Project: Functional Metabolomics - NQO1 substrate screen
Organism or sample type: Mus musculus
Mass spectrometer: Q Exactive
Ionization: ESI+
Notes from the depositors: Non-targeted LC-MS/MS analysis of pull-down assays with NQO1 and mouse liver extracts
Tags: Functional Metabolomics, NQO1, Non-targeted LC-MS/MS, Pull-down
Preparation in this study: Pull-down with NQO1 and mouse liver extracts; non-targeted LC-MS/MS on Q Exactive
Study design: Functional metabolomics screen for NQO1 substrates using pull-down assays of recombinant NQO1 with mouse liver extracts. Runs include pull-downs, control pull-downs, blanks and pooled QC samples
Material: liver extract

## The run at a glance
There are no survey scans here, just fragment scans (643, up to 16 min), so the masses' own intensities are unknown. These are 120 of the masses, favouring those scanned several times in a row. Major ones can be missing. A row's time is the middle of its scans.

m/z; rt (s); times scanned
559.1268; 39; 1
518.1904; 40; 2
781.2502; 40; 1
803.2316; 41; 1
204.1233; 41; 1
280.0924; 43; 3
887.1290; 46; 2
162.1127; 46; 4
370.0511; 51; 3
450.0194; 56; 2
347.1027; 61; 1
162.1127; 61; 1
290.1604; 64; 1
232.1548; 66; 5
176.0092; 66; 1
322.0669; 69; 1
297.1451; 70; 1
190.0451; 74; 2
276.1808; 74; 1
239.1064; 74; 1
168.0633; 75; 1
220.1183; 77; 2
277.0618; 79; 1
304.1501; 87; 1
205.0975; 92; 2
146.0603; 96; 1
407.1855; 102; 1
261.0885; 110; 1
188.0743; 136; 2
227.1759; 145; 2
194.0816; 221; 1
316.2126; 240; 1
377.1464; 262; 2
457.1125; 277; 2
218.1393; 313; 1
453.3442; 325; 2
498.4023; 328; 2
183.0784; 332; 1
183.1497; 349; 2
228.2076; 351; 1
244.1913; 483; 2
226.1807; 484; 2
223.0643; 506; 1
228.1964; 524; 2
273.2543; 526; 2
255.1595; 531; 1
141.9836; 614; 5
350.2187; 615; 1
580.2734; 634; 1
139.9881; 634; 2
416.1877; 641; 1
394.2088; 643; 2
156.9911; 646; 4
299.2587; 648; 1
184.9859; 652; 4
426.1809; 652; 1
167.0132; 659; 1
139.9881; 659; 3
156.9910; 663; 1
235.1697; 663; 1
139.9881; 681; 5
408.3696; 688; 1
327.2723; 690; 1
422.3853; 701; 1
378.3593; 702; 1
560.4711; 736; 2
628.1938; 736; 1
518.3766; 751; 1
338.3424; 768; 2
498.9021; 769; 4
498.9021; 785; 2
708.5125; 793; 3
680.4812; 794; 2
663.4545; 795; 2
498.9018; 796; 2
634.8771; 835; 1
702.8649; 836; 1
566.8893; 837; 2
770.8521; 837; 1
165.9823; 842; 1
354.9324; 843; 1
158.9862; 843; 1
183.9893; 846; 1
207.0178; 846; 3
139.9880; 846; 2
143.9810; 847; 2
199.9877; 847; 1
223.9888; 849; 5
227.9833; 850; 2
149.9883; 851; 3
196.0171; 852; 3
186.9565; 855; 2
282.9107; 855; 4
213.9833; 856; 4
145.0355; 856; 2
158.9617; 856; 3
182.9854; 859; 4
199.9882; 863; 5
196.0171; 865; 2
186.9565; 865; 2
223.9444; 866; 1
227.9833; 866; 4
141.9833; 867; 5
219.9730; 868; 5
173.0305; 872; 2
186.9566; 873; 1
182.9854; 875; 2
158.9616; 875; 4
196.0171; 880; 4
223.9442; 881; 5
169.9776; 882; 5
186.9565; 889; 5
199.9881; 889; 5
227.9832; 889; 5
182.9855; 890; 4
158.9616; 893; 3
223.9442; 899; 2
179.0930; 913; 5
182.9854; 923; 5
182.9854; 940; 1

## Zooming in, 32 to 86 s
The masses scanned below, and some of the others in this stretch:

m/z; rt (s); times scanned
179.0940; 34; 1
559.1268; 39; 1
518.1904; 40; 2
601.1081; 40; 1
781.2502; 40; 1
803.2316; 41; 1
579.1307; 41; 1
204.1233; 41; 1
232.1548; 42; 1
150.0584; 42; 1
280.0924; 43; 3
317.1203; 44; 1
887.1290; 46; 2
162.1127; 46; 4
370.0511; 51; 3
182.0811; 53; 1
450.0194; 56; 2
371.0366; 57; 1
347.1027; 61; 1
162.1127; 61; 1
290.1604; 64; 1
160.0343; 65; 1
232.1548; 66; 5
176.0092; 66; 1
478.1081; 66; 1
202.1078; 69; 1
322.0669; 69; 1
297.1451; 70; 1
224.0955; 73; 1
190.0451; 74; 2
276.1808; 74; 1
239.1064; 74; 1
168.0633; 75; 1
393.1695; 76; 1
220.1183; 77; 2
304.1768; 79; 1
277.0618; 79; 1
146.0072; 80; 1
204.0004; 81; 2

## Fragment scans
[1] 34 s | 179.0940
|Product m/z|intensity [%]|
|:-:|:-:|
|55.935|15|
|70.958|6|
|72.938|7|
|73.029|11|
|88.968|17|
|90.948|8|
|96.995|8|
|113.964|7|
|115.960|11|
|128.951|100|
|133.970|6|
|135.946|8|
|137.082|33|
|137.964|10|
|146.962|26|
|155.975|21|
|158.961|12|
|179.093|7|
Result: Likely inorganic or metal-containing ion.

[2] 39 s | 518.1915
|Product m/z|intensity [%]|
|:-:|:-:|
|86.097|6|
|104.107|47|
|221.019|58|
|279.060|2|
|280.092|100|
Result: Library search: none. Formula: undetermined.

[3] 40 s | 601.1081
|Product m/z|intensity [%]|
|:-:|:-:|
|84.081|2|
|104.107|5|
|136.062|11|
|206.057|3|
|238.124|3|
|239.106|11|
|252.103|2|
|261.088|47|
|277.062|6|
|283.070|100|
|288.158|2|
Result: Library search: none. Formula: undetermined.

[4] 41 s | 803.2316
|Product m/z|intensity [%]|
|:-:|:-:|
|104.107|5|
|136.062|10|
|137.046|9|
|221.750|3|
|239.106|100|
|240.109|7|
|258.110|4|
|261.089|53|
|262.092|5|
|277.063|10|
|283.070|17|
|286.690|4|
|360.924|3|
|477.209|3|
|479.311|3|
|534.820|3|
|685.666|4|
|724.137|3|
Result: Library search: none. Formula: undetermined.

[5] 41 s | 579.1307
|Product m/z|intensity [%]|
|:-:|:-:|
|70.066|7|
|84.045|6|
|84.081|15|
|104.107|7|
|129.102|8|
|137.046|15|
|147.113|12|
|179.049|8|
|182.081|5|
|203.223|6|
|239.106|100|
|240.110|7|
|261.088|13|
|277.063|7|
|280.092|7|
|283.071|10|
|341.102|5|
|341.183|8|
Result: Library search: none. Formula: undetermined.

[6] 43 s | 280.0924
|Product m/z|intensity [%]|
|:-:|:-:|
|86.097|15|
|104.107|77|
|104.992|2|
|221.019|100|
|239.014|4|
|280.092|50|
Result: [M+Na]+ of C8H20NO6P, probably Glycero-3-phosphocholine, C[N+](C)(C)CCOP(=O)([O-])OCC(O)CO. Likely class: Glycerophospholipids.
Candidates for C8H20NO6P [M+Na]+, with the chance of each:
- 83% Glycero-3-phosphocholine, C[N+](C)(C)CCOP(=O)([O-])OCC(O)CO
- 17% other
Fragment ions:
- m/z 280.092 precursor
- m/z 221.019 C5H11NaO6P+
- m/z 104.107 C5H14NO+ choline
- m/z 86.097 C5H12N+

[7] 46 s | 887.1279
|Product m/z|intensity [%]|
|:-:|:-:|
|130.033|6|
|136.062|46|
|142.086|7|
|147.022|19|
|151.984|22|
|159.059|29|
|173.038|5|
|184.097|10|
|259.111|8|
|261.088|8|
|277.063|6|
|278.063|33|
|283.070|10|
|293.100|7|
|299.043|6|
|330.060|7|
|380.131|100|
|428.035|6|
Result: Tentative composition C24H42N8O18P3S2+. Likely class: Fatty Acyls.
Fragment ions:
- m/z 173.038 C6H9N2O2S+
- m/z 159.059 C6H11N2OS+
- m/z 142.086 C7H12NO2+
- m/z 136.062 C5H6N5+
- m/z 130.033 C5H8NOS+

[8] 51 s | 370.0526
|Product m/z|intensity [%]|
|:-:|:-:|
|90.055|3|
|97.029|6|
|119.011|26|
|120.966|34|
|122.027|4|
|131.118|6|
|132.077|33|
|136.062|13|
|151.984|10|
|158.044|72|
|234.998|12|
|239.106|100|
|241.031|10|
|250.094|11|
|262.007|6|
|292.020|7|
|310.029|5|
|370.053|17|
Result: The ion is C10H14N5NaO7P+.

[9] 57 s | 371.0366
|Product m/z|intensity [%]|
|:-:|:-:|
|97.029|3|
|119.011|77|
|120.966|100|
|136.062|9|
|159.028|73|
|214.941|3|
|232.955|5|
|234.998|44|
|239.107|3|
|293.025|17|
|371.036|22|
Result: [M+Na]+ of C10H13N4O8P, probably Inosine-5'-monophosphate, O=c1nc[nH]c2c1ncn2C1OC(COP(=O)(O)O)C(O)C1O. Likely class: Purine nucleotides.
Candidates for C10H13N4O8P [M+Na]+, with the chance of each:
- 73% Inosine-5'-monophosphate, O=c1nc[nH]c2c1ncn2C1OC(COP(=O)(O)O)C(O)C1O
- 27% other
Fragment ions:
- m/z 371.036 precursor
- m/z 159.028 C5H4N4NaO+
- m/z 119.011 C5H4NaO2+

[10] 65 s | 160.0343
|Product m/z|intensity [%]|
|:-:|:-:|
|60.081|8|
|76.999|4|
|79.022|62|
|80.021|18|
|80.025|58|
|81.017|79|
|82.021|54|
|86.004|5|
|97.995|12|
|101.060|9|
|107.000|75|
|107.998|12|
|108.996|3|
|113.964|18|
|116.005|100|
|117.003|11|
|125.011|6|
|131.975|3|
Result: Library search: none. Formula: undetermined.

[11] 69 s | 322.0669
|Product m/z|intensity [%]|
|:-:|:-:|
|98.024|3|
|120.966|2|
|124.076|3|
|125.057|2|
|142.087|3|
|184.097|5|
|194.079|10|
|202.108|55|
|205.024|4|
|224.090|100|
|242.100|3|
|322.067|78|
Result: [M+Na]+ of C9H18NO8P, probably Phosphopantothenic acid, CC(C)(COP(=O)(O)O)C(O)C(=O)NCCC(=O)O. Likely class: Carboxylic acids and derivatives.
Candidates for C9H18NO8P [M+Na]+, with the chance of each:
- 79% Phosphopantothenic acid, CC(C)(COP(=O)(O)O)C(O)C(=O)NCCC(=O)O
- 3% CC(C)(CO)C(O)C(=O)NCCC(=O)OP(=O)(O)O
- 18% other
Fragment ions:
- m/z 322.067 precursor
- m/z 224.090 C9H15NNaO4+
- m/z 194.079 C8H13NNaO3+

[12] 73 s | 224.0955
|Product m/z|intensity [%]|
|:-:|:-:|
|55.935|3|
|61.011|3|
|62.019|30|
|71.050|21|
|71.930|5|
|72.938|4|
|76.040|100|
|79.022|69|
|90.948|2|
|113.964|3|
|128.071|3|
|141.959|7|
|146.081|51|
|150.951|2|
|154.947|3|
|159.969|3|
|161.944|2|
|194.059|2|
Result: Tentative composition C8H18NO4S+.
Fragment ions:
- m/z 146.081 C6H12NO3+
- m/z 79.022 C2H7OS+
- m/z 76.040 C2H6NO2+
- m/z 71.050 C4H7O+

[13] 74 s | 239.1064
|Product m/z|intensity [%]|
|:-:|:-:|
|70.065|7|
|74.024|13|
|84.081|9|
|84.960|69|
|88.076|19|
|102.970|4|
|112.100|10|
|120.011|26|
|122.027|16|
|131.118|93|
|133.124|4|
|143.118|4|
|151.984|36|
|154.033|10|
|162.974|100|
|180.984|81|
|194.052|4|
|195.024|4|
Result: Tentative composition C8H19N2O4S+. Some main peaks are unassigned, so the spectrum may be mixed.

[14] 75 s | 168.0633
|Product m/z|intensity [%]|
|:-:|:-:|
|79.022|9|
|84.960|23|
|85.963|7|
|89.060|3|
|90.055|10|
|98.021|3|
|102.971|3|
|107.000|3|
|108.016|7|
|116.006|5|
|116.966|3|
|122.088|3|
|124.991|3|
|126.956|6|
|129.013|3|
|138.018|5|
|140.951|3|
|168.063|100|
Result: The ion is C6H11NNaO3+. This ion alone may not settle the call.

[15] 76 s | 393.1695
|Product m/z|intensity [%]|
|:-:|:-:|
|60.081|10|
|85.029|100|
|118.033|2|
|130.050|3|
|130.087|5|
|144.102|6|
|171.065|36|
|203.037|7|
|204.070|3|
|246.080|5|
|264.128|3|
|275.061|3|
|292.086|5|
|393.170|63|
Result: Likely formula C16H28N2O7S ([M+H]+, ion C16H29N2O7S+). Likely class: Carboxylic acids and derivatives.
Candidates for C16H28N2O7S [M+H]+, with the chance of each:
- 15% CC(=O)NC(CSC(C)CC(=O)OC(CC(=O)[O-])C[N+](C)(C)C)C(=O)O (in silico)
- 4% CC(=O)NC(CSCC(C)C(=O)OC(CC(=O)[O-])C[N+](C)(C)C)C(=O)O (in silico)
- 81% other
Fragment ions:
- m/z 393.170 precursor
- m/z 292.086 C11H18NO6S+
- m/z 246.080 C10H16NO4S+
- m/z 203.037 C8H11O4S+
- m/z 171.065 C8H11O4+
- m/z 144.102 C7H14NO2+
- m/z 130.087 C6H12NO2+
- m/z 85.029 C4H5O2+
- m/z 60.081 C3H10N+

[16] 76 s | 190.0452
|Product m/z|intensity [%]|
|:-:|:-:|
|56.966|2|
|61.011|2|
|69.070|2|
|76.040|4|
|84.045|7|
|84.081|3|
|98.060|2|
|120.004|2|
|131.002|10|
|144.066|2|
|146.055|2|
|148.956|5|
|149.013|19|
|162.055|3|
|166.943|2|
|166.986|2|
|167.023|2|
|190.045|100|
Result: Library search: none. Formula: undetermined. Precursor loses CO2 to 146.055.

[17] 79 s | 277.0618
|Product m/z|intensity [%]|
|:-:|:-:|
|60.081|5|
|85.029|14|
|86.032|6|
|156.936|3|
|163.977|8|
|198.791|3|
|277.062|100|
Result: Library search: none. Formula: undetermined.

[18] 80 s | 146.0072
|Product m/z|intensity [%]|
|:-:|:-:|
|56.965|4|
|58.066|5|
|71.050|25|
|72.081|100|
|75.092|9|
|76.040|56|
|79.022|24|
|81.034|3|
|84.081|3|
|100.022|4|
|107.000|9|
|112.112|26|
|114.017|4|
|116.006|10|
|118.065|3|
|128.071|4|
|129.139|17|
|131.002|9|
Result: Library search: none. Formula: undetermined.

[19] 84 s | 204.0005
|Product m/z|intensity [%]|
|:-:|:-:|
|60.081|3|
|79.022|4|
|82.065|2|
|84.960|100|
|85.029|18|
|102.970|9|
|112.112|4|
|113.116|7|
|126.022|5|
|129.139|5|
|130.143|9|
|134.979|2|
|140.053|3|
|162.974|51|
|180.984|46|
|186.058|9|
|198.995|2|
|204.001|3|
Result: Likely inorganic or metal-containing ion.

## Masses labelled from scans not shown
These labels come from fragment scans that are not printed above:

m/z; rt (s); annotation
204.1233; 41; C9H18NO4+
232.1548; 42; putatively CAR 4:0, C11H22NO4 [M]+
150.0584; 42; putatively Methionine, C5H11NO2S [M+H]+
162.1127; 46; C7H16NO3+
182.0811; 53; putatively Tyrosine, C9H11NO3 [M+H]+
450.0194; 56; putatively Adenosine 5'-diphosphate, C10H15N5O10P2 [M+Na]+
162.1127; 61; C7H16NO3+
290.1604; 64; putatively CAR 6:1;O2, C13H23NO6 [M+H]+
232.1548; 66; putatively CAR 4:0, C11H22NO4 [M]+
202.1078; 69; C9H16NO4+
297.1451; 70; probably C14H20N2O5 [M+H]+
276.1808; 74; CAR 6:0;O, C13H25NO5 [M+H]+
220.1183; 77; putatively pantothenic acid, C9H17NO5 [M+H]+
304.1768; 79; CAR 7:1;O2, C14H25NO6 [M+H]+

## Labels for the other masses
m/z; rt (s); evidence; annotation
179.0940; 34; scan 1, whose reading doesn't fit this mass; unknown
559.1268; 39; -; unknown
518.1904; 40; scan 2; unknown
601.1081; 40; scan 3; unknown
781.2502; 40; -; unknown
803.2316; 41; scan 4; unknown
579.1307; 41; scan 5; unknown
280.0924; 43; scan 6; likely Glycero-3-phosphocholine, C8H20NO6P [M+Na]+
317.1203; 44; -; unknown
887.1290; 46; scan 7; tentatively C24H42N8O18P3S2+
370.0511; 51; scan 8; probably C10H14N5NaO7P+
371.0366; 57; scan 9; likely Inosine-5'-monophosphate, C10H13N4O8P [M+Na]+
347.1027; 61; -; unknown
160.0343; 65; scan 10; unknown
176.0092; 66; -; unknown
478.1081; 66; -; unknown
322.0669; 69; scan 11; likely Phosphopantothenic acid, C9H18NO8P [M+Na]+
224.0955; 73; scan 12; tentatively C8H18NO4S+
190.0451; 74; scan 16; unknown
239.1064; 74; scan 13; tentatively C8H19N2O4S+ (the spectrum may be mixed)
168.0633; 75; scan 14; probably C6H11NNaO3+
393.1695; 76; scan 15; probably C16H28N2O7S [M+H]+
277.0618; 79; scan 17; unknown
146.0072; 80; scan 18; unknown
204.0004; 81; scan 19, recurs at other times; probably an inorganic or metal-containing ion (perhaps background, or a peak's tail)